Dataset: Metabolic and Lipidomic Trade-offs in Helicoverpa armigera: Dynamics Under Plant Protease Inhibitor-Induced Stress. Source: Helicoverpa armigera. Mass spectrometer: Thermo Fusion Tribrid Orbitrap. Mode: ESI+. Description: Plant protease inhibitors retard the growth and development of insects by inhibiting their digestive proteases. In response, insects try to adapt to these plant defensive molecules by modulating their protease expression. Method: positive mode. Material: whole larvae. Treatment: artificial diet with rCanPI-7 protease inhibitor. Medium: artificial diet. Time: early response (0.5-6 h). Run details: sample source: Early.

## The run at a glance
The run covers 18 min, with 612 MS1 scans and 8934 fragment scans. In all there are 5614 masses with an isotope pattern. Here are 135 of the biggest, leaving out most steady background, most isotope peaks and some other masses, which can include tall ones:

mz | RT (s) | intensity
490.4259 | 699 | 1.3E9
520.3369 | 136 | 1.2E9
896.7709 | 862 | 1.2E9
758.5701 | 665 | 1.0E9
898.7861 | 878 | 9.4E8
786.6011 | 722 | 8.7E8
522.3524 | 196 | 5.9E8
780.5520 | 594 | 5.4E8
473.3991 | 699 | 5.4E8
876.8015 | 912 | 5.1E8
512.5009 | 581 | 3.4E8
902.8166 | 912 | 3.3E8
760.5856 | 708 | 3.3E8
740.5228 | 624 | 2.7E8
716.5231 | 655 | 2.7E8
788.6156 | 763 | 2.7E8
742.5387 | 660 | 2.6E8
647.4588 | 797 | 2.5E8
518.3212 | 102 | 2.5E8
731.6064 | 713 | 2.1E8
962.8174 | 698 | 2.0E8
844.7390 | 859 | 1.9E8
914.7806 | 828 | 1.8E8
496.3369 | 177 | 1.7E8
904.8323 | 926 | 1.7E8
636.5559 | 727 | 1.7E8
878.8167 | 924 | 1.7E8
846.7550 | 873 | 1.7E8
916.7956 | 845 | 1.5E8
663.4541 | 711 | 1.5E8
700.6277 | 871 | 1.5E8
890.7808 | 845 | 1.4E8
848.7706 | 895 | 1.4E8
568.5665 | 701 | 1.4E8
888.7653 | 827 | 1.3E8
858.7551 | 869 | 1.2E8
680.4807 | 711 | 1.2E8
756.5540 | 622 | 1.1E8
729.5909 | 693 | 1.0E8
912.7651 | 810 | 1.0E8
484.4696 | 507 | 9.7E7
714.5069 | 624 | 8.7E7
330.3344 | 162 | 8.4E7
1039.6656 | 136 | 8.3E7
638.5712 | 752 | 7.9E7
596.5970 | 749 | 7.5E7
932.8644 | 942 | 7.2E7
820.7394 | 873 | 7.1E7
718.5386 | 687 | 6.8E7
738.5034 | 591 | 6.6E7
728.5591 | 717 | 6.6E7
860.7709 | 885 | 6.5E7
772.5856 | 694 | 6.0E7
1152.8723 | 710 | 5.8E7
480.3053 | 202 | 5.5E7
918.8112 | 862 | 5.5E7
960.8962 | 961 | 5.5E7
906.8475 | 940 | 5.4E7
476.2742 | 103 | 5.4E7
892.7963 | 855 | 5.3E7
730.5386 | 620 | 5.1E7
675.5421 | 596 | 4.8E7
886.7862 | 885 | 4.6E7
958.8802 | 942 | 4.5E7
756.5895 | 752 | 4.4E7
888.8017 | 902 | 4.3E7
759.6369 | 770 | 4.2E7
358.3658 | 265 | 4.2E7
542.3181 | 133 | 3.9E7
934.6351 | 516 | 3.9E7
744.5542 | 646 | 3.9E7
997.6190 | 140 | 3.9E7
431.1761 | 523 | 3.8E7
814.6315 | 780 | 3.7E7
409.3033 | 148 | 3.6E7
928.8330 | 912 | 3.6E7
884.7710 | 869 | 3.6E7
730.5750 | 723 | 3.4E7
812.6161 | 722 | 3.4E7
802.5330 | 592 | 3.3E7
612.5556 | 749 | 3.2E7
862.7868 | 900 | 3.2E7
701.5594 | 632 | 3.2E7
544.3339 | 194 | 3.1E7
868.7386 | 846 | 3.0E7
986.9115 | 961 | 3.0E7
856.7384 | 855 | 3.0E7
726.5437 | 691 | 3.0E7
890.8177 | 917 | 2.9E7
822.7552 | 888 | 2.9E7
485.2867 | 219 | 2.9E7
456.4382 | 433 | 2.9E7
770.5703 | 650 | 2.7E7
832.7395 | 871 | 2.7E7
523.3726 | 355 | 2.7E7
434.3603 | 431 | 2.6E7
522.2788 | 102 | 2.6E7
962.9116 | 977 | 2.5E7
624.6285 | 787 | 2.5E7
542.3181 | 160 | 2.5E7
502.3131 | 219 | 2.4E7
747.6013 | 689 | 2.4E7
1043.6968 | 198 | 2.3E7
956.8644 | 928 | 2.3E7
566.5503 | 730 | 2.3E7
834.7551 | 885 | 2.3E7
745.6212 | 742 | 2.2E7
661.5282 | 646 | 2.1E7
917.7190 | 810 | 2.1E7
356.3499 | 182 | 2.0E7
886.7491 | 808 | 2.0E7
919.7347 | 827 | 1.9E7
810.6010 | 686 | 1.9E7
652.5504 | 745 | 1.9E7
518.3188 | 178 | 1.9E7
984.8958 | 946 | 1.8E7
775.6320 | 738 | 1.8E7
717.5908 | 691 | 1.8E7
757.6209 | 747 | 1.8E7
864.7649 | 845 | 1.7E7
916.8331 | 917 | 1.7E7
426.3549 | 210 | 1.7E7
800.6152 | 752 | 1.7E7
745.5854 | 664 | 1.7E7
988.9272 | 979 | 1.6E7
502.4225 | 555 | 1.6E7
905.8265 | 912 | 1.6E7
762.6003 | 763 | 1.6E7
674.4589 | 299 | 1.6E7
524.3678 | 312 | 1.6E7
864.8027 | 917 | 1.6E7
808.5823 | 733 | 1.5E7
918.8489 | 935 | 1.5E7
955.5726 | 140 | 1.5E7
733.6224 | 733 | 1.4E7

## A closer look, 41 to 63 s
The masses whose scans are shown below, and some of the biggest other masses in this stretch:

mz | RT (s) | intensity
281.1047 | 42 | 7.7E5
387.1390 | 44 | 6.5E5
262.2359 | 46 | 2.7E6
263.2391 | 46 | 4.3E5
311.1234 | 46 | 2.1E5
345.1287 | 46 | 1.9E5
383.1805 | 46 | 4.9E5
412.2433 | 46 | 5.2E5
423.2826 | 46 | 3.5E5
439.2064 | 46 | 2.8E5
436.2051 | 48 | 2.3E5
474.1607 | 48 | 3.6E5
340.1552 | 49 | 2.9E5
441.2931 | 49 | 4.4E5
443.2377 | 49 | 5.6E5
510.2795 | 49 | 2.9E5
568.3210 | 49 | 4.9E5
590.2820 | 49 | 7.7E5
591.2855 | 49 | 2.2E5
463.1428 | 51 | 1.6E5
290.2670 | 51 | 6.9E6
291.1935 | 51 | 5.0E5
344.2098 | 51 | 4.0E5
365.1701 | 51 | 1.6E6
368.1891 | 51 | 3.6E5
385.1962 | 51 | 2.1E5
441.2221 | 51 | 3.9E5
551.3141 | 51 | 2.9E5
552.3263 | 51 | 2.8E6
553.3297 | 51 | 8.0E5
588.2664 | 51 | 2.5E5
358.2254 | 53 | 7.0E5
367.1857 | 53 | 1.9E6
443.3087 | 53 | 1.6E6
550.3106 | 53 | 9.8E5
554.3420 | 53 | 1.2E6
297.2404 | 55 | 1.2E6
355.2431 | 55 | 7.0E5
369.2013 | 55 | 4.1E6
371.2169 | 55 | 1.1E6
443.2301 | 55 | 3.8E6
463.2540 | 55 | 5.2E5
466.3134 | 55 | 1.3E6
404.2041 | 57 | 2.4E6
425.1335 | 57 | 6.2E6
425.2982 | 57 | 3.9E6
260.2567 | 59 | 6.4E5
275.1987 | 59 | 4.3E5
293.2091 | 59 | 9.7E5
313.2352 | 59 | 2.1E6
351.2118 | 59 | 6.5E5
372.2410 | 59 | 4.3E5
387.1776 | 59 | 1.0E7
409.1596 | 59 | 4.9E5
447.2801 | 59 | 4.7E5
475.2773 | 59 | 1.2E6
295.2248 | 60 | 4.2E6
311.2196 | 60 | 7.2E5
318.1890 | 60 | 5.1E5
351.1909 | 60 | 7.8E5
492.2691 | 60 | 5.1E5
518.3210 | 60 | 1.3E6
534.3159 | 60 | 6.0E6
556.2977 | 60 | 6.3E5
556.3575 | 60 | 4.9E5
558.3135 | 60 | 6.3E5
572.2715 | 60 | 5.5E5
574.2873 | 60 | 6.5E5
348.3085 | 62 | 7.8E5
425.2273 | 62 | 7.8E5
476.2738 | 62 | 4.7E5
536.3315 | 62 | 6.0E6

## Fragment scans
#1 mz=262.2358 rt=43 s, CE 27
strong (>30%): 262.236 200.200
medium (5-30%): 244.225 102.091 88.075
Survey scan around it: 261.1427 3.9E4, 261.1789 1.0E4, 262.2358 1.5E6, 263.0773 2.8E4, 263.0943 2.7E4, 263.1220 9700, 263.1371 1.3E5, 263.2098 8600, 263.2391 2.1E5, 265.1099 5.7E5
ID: Tentatively 2-[2-(2-hydroxyethoxy)ethyl-octylamino]ethanol, CCCCCCCCN(CCO)CCOCCO (C14H31NO3, [M+H]+). Estimated probability 0.70.
Fragment ions: 262.236 = C14H32NO3+ (precursor); 244.225 = C14H30NO2+ (H2O lost); 200.200 = C12H26NO+ (C2H6O2 lost); 102.091 = C5H12NO+; 88.075 = C4H10NO+
Possible structures for C14H31NO3 [M+H]+ (probability): 70% 2-[2-(2-hydroxyethoxy)ethyl-octylamino]ethanol, CCCCCCCCN(CCO)CCOCCO; 30% something else

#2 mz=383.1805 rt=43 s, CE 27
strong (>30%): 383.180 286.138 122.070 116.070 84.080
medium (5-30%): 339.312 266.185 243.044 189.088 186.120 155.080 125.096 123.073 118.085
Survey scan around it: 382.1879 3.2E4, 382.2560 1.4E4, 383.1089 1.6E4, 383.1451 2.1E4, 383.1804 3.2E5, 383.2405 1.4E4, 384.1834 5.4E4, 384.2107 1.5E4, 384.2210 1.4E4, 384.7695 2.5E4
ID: Fragments with one fitting formula: 118.085 C5H12NO2+, 116.070 C5H10NO2+, 84.080 C5H10N+. Often a marker: 84.080 (lysine or pipecolate immonium); isomers are possible.

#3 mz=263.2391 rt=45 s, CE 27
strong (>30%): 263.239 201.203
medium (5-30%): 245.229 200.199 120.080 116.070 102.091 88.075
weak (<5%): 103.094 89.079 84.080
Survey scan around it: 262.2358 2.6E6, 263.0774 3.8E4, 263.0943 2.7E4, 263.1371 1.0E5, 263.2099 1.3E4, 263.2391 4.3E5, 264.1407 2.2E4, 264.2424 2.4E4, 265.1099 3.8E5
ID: Ion formula probably C14H32NO3+. What was isolated is the M+1 isotope of that ion.

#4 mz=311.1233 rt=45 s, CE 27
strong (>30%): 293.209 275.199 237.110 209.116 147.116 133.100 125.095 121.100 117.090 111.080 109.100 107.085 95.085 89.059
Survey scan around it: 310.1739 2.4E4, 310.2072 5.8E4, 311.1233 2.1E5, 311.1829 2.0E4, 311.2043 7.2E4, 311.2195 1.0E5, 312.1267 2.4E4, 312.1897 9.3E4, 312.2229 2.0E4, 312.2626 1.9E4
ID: Ion formula probably C14H19N2O6+. The call may need more than this one scan. Estimated probability 0.73. The spectrum may be mixed.
Fragment ions: 237.110 = C13H17O4+ (CH2N2O2 lost); 209.116 = C12H17O3+; 147.116 = C11H15+; 133.100 = C10H13+; 125.095 = C8H13O+; 121.100 = C9H13+; 117.090 = C6H13O2+; 111.080 = C7H11O+; 109.100 = C8H13+; 107.085 = C8H11+; 95.085 = C7H11+; 89.059 = C4H9O2+

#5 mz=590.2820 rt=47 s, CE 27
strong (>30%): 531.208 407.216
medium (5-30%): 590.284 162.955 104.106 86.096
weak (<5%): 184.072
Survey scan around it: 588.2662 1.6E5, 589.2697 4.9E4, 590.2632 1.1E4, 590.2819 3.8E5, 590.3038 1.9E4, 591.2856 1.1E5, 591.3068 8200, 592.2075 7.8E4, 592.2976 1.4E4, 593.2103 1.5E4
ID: Losses from the precursor: C3H9N to 531.208. Ranked ion formulas (unconfirmed): C23H51ClNNaO10P+ 0.51. If C23H51ClNNaO10P+: fragments: 531.208 C20H42ClNaO10P+, 104.106 C5H14NO+, 86.096 C5H12N+.

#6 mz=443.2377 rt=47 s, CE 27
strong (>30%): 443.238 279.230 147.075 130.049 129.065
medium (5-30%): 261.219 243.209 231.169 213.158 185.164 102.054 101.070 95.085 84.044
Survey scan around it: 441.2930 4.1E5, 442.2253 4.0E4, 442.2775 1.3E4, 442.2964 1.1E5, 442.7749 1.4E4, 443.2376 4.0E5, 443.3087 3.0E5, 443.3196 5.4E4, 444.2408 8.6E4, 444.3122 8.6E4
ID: Fragments with one fitting formula: 130.049 C5H8NO3+, 102.054 C4H8NO2+, 101.070 C4H9N2O+, 95.085 C7H11+, 84.044 C4H6NO+. Often a marker: 84.044 (glutamate or glutamine fragment); isomers are possible. Ranked ion formulas (unconfirmed): C21H35N2O8+ 0.26. The spectrum may be mixed.

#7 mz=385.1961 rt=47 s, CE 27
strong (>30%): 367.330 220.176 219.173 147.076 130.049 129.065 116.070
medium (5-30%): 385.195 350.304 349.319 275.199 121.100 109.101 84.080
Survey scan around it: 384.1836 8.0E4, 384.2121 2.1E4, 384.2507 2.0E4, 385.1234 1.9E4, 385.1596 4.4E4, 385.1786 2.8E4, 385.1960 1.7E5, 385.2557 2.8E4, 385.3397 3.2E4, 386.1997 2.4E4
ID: Fragments with one fitting formula: 130.049 C5H8NO3+, 121.100 C9H13+, 116.070 C5H10NO2+, 109.101 C8H13+, 84.080 C5H10N+. Often a marker: 84.080 (lysine or pipecolate immonium); isomers are possible. Ranked ion formulas (unconfirmed): C18H29N2O7+ 0.14. The spectrum may be mixed.

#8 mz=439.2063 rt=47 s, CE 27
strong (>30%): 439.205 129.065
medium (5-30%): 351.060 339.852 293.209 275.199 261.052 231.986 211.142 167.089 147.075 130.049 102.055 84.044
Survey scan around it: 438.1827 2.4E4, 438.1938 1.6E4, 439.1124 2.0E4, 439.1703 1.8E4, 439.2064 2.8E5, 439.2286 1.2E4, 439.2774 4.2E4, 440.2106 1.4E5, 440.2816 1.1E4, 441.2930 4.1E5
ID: Fragments with one fitting formula: 130.049 C5H8NO3+, 102.055 C4H8NO2+, 84.044 C4H6NO+. Often a marker: 84.044 (glutamate or glutamine fragment); isomers are possible.

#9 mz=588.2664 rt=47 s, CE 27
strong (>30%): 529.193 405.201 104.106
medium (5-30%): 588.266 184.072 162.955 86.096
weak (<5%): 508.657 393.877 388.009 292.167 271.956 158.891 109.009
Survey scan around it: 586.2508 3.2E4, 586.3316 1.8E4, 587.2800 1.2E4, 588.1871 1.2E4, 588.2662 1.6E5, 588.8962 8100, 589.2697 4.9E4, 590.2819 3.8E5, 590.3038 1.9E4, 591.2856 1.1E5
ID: Losses from the precursor: C3H9N to 529.193. Fragments with one fitting formula: 104.106 C5H14NO+, 86.096 C5H12N+. Often a marker: 104.106 (choline); isomers are possible.

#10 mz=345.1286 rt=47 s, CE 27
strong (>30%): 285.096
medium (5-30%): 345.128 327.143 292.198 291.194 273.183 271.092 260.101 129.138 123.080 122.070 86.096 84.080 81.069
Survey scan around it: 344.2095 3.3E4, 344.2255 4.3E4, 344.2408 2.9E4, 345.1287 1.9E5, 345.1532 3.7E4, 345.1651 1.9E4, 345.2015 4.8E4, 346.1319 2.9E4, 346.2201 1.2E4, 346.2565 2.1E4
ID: Fragments with one fitting formula: 129.138 C7H17N2+, 86.096 C5H12N+, 84.080 C5H10N+, 81.069 C6H9+. Often a marker: 84.080 (lysine or pipecolate immonium); isomers are possible. Ranked ion formulas (unconfirmed): C14H21N2O8+ 0.19.

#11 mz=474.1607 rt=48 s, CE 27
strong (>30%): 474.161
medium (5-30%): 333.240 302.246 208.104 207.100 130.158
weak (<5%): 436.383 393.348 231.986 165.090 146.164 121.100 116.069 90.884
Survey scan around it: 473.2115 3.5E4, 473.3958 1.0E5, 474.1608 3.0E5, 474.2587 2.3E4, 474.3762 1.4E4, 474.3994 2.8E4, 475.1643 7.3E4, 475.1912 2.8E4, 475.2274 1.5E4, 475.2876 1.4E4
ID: Fragments with one fitting formula: 146.164 C7H20N3+, 130.158 C8H20N+, 121.100 C9H13+, 116.069 C5H10NO2+.

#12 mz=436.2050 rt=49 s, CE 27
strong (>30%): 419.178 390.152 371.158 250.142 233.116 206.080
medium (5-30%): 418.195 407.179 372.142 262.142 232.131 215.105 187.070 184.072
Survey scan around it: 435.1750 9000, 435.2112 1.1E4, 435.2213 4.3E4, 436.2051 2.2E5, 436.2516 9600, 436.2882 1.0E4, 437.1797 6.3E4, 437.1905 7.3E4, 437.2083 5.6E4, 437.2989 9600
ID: Losses from the precursor: NH3 to 419.178, H2O to 418.195. Ranked ion formulas (unconfirmed): C21H30N3O7+ 0.54. If right, neutral C21H29N3O7, [M+H]+. If C21H30N3O7+: fragment formulas: 419.178 C21H27N2O7+, 418.195 C21H28N3O6+, 407.179 C20H27N2O7+, 390.152 C20H24NO7+, 372.142 C20H22NO6+, 371.158 C20H23N2O5+, 262.142 C15H20NO3+, 250.142 C14H20NO3+, 233.116 C14H17O3+, 232.131 C14H18NO2+, 215.105 C14H15O2+, 206.080 C11H12NO3+, 187.070 C7H11N2O4+.

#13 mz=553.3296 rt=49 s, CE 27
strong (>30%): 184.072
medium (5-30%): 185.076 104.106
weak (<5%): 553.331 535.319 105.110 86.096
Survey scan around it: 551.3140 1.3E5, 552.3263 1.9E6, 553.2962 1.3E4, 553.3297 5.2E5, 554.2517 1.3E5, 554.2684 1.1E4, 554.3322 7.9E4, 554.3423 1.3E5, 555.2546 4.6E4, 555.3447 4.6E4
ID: Tentatively the lipid LPC 18:2;O2 (C26H50NO9P, [M+H]+). What was isolated is the M+1 isotope of that ion. Estimated probability 0.68.

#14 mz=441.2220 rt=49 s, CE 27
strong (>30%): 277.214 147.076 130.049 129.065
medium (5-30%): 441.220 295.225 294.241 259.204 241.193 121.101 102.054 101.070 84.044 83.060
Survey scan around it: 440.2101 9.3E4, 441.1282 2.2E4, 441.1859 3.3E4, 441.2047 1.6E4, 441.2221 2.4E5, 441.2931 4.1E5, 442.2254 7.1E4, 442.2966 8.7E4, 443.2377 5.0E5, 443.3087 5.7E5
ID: Ion formula probably C21H33N2O8+. The call may need more than this one scan. Estimated probability 0.57. The spectrum may be mixed.
Fragment ions: 441.220 = C21H33N2O8+ (precursor); 295.225 = C18H31O3+; 294.241 = C18H32NO2+; 277.214 = C18H29O2+; 259.204 = C18H27O+; 241.193 = C18H25+; 147.076 = C5H11N2O3+; 130.049 = C5H8NO3+; 129.065 = C5H9N2O2+; 121.101 = C9H13+; 102.054 = C4H8NO2+; 101.070 = C4H9N2O+; 84.044 = C4H6NO+; 83.060 = C4H7N2+

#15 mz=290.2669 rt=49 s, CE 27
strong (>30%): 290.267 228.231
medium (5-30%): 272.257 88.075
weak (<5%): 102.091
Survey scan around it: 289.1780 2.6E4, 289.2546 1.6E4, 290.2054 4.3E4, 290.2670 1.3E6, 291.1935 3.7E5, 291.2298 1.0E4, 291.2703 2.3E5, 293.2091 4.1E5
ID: Likely formula C16H35NO3 ([M+H]+, ion C16H36NO3+). Estimated probability 0.81.
Fragment ions: 290.267 = C16H36NO3+ (precursor); 272.257 = C16H34NO2+ (H2O lost); 228.231 = C14H30NO+ (C2H6O2 lost); 102.091 = C5H12NO+; 88.075 = C4H10NO+
Possible structures for C16H35NO3 [M+H]+ (probability): 23% N,N-bis(2-hydroxyethyl)dodecan-1-amine oxide, CCCCCCCCCCCC[N+]([O-])(CCO)CCO; 21% 2-[decyl-[2-(2-hydroxyethoxy)ethyl]amino]ethanol, CCCCCCCCCCN(CCO)CCOCCO; 5% 1-[bis(2-hydroxyethyl)amino]dodecan-2-ol, CCCCCCCCCCC(O)CN(CCO)CCO; 51% something else

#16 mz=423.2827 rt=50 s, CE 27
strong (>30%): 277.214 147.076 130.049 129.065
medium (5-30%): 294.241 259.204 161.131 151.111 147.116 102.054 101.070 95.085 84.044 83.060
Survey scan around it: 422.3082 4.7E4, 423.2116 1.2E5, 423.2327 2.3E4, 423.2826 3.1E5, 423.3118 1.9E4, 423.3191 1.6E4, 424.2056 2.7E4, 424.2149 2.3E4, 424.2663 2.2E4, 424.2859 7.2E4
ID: Likely formula C23H38N2O5 ([M+H]+, ion C23H39N2O5+). Estimated probability 0.90. Class: Carboxylic acids and derivatives. This scan alone may not settle the call.
Fragment ions: 294.241 = C18H32NO2+; 277.214 = C18H29O2+; 259.204 = C18H27O+; 161.131 = C12H17+; 151.111 = C10H15O+; 147.116 = C11H15+; 147.076 = C5H11N2O3+; 130.049 = C5H8NO3+; 129.065 = C5H9N2O2+; 102.054 = C4H8NO2+; 101.070 = C4H9N2O+; 95.085 = C7H11+; 84.044 = C4H6NO+; 83.060 = C4H7N2+

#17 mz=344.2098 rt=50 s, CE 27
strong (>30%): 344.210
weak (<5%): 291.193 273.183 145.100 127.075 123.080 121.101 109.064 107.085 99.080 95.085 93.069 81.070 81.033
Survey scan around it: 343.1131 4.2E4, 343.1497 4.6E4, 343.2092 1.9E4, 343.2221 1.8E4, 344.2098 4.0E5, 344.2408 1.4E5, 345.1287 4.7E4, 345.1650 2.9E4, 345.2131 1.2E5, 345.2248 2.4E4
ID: Fragments with one fitting formula: 145.100 C11H13+, 121.101 C9H13+, 107.085 C8H11+, 95.085 C7H11+, 93.069 C7H9+, 81.070 C6H9+.

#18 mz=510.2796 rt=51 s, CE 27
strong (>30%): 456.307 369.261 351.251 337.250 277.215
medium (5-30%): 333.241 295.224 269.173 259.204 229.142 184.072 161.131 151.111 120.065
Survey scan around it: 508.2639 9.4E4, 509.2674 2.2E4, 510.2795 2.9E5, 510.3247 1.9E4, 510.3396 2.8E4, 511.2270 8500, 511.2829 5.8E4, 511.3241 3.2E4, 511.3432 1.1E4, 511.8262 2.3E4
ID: Losses from the precursor: C2H8NO4P to 369.261. Fragments with one fitting formula: 161.131 C12H17+, 120.065 C4H10NO3+. Ranked ion formulas (unconfirmed): C23H45NO9P+ 0.15.

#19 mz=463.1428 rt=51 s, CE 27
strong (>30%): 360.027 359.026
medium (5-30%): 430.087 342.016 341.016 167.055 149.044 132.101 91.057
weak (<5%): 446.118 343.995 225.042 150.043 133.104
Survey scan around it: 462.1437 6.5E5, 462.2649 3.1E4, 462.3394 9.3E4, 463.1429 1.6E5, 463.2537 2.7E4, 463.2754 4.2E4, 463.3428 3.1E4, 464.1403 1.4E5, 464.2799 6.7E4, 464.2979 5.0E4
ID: Reads as siloxane background ion. This scan alone may not settle the call. Estimated probability 0.92.

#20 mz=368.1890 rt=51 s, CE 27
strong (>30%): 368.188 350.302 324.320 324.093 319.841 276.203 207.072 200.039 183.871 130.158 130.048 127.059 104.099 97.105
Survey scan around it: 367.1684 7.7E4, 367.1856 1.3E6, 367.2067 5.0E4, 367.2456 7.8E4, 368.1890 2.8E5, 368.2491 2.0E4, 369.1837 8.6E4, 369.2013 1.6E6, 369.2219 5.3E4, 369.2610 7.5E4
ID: Ion formula probably C13H31NNaO9+. Another ion of the same compound would help confirm this.

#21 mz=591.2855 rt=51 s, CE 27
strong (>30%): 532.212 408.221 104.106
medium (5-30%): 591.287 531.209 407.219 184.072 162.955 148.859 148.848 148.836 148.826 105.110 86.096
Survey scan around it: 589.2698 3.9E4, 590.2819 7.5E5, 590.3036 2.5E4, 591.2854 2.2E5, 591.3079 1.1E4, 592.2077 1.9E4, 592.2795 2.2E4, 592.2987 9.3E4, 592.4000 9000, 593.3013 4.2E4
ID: Losses from the precursor: C3H9N to 532.212. Fragments with one fitting formula: 104.106 C5H14NO+, 86.096 C5H12N+. Often a marker: 104.106 (choline); isomers are possible.

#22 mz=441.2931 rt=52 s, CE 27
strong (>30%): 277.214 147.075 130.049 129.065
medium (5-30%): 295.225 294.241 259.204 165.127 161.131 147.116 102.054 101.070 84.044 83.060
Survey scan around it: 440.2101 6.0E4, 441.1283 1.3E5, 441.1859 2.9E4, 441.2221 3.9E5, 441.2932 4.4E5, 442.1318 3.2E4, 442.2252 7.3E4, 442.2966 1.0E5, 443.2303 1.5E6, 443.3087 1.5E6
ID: Likely formula C23H40N2O6 ([M+H]+, ion C23H41N2O6+). Estimated probability 0.84. Class: Carboxylic acids and derivatives. This scan alone may not settle the call. The spectrum may be mixed.
Fragment ions: 295.225 = C18H31O3+; 294.241 = C18H32NO2+; 277.214 = C18H29O2+; 259.204 = C18H27O+; 165.127 = C11H17O+; 161.131 = C12H17+; 147.116 = C11H15+; 147.075 = C5H11N2O3+; 130.049 = C5H8NO3+; 129.065 = C5H9N2O2+; 102.054 = C4H8NO2+; 101.070 = C4H9N2O+; 84.044 = C4H6NO+; 83.060 = C4H7N2+

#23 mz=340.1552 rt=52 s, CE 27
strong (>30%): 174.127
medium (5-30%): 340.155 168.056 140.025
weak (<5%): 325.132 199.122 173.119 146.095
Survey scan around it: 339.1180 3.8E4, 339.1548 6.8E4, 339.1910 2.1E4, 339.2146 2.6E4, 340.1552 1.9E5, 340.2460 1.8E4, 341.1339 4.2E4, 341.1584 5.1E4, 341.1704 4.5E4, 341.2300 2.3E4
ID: Ion formula probably C20H23ClN3+. This scan alone may not settle the call. Estimated probability 0.72.
Fragment ions: 340.155 = C20H23ClN3+ (precursor); 199.122 = C13H15N2+; 174.127 = C12H16N+; 168.056 = C9H11ClN+; 146.095 = C10H12N+; 140.025 = C7H7ClN+
Possible structures for C20H23ClN3 [M]+ (probability): 20% CC[N+]1=C(C=NN(C)c2ccc(Cl)cc2)C(C)(C)c2ccccc21; 80% something else

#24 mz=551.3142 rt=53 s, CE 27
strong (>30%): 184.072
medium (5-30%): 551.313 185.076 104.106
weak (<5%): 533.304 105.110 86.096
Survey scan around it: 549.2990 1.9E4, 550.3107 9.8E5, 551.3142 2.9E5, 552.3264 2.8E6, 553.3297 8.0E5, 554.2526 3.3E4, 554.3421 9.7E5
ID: Likely formula C26H48NO9P ([M+H]+, ion C26H49NO9P+). Estimated probability 0.74. Class: Glycerophospholipids. What was isolated is the M+1 isotope of that ion.

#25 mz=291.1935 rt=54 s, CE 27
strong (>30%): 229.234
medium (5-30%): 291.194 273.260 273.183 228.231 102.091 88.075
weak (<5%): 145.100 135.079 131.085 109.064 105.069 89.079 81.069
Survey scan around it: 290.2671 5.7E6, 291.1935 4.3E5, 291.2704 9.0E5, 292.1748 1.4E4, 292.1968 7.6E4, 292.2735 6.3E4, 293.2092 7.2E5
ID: Ion formula probably C18H27O3+. This scan alone may not settle the call. The spectrum may be mixed.

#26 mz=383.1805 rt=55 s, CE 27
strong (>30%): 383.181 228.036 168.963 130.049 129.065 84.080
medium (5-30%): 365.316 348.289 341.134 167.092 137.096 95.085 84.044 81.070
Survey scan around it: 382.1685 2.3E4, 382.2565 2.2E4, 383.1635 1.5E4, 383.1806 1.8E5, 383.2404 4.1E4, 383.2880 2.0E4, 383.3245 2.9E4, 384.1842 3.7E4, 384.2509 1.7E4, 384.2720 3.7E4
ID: Losses from the precursor: C3H6 to 341.134. Fragments with one fitting formula: 130.049 C5H8NO3+, 95.085 C7H11+, 84.080 C5H10N+, 84.044 C4H6NO+, 81.070 C6H9+. Often a marker: 84.080 (lysine or pipecolate immonium), 84.044 (glutamate or glutamine fragment); isomers are possible. Ranked ion formulas (unconfirmed): C18H27N2O7+ 0.31.

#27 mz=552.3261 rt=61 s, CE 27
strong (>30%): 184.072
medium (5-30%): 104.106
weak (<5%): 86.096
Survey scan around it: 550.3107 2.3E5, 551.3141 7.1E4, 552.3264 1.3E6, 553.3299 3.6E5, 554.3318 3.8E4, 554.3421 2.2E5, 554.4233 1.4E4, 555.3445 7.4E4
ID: Tentatively the lipid PC 18:1;O (C26H50NO9P, [M+H]+). Estimated probability 0.71.
Fragment ions: 184.072 = C5H15NO4P+; 104.106 = C5H14NO+

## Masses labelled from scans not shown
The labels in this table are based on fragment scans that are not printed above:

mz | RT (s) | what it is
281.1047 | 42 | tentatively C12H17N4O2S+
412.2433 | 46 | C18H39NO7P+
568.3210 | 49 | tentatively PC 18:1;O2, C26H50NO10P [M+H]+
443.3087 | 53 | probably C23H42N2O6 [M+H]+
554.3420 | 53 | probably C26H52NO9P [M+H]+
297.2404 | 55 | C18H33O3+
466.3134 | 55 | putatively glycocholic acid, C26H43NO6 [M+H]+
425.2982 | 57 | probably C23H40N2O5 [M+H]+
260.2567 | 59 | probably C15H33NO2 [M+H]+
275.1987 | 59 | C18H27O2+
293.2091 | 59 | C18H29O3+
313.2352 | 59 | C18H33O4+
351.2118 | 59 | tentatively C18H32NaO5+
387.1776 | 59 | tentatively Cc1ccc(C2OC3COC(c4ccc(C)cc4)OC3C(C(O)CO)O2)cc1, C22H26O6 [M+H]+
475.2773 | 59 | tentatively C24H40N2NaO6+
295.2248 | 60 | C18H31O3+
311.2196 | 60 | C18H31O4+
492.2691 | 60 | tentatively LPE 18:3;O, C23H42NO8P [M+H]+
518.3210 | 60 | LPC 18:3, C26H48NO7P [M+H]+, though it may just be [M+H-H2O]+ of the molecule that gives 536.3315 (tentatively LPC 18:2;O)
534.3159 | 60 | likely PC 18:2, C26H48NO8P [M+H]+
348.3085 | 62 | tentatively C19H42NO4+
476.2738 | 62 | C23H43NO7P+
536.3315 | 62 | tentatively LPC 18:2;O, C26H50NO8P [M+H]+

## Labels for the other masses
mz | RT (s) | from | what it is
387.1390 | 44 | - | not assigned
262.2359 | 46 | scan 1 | tentatively 2-[2-(2-hydroxyethoxy)ethyl-octylamino]ethanol, C14H31NO3 [M+H]+, usually a lab contaminant
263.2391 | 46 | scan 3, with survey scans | probably an isotope peak of 262.2359
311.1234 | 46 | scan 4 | tentatively C14H19N2O6+ (the spectrum may be mixed)
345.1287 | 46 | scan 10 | not assigned
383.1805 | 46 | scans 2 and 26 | not assigned
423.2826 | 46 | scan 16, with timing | probably [M+H-H2O]+ of the molecule that gives 441.2931 (C23H40N2O6)
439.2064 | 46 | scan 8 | not assigned
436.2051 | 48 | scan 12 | not assigned
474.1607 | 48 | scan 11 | not assigned
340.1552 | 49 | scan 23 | tentatively C20H23ClN3+
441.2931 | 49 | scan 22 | probably C23H40N2O6 [M+H]+ (the spectrum may be mixed)
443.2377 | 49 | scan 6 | not assigned
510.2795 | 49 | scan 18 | not assigned
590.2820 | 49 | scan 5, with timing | probably [M+K]+ of the molecule that gives 552.3263 (tentatively PC 18:1;O)
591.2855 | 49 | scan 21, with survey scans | probably an isotope peak of 590.2820
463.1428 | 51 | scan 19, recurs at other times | probably a siloxane background ion (perhaps background, or a peak's tail)
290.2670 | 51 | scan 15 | probably C16H35NO3 [M+H]+
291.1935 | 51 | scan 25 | tentatively C18H27O3+ (the spectrum may be mixed)
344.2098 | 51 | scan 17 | not assigned
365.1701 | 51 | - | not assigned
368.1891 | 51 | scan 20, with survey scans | probably an isotope peak of 367.1857, and not the ion that its scan alone suggests
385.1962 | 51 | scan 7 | not assigned
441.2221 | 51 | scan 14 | tentatively C21H33N2O8+ (the spectrum may be mixed)
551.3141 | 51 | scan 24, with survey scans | probably an isotope peak of 550.3106
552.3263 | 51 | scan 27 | tentatively PC 18:1;O, C26H50NO9P [M+H]+
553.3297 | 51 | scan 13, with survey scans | probably an isotope peak of 552.3263
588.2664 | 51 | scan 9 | not assigned
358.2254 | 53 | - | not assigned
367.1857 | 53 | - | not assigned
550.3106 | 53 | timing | probably [M+H-H2O]+ of the molecule that gives 568.3210 (tentatively PC 18:1;O2)
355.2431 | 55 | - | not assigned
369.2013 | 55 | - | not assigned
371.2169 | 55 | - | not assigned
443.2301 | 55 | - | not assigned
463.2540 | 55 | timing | probably [M+K]+ of the molecule that gives 425.2982 (C23H40N2O5)
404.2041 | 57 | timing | probably [M+NH4]+ of the molecule that gives 387.1776 (C22H26O6)
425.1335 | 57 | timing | probably [M+K]+ of the molecule that gives 387.1776 (C22H26O6)
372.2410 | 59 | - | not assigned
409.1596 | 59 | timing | probably [M+Na]+ of the molecule that gives 387.1776 (C22H26O6)
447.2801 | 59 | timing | probably [M+Na]+ of the molecule that gives 425.2982 (C23H40N2O5)
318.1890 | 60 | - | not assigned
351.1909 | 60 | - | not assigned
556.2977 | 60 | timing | probably [M+Na]+ of the molecule that gives 534.3159 (likely PC 18:2)
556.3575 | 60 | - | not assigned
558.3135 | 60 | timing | probably [M+Na]+ of the molecule that gives 536.3315 (tentatively LPC 18:2;O)
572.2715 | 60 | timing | probably [M+K]+ of the molecule that gives 534.3159 (likely PC 18:2)
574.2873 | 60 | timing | probably [M+K]+ of the molecule that gives 536.3315 (tentatively LPC 18:2;O)
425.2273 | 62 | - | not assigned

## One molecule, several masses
- At 49 s, 2 masses probably come from one molecule, tentatively PC 18:1;O2 (C26H50NO10P): 568.3210 [M+H]+ and 550.3106 [M+H-H2O]+.
- At 49 s, 2 masses probably come from one molecule, C23H40N2O6: 441.2931 [M+H]+ and 423.2826 [M+H-H2O]+.
- At 51 s, 2 masses probably come from one molecule, tentatively PC 18:1;O (C26H50NO9P): 552.3263 [M+H]+ and 590.2820 [M+K]+.
- At 57 s, 3 masses probably come from one molecule, C23H40N2O5: 425.2982 [M+H]+, 447.2801 [M+Na]+ and 463.2540 [M+K]+.
- At 59 s, 4 masses probably come from one molecule, tentatively Cc1ccc(C2OC3COC(c4ccc(C)cc4)OC3C(C(O)CO)O2)cc1 (C22H26O6): 387.1776 [M+H]+, 409.1596 [M+Na]+, 404.2041 [M+NH4]+ and 425.1335 [M+K]+.
- At 60 s, 3 masses probably come from one molecule, likely PC 18:2 (C26H48NO8P): 534.3159 [M+H]+, 556.2977 [M+Na]+ and 572.2715 [M+K]+.
- At 62 s, 3 masses probably come from one molecule, tentatively LPC 18:2;O (C26H50NO8P): 536.3315 [M+H]+, 558.3135 [M+Na]+ and 574.2873 [M+K]+.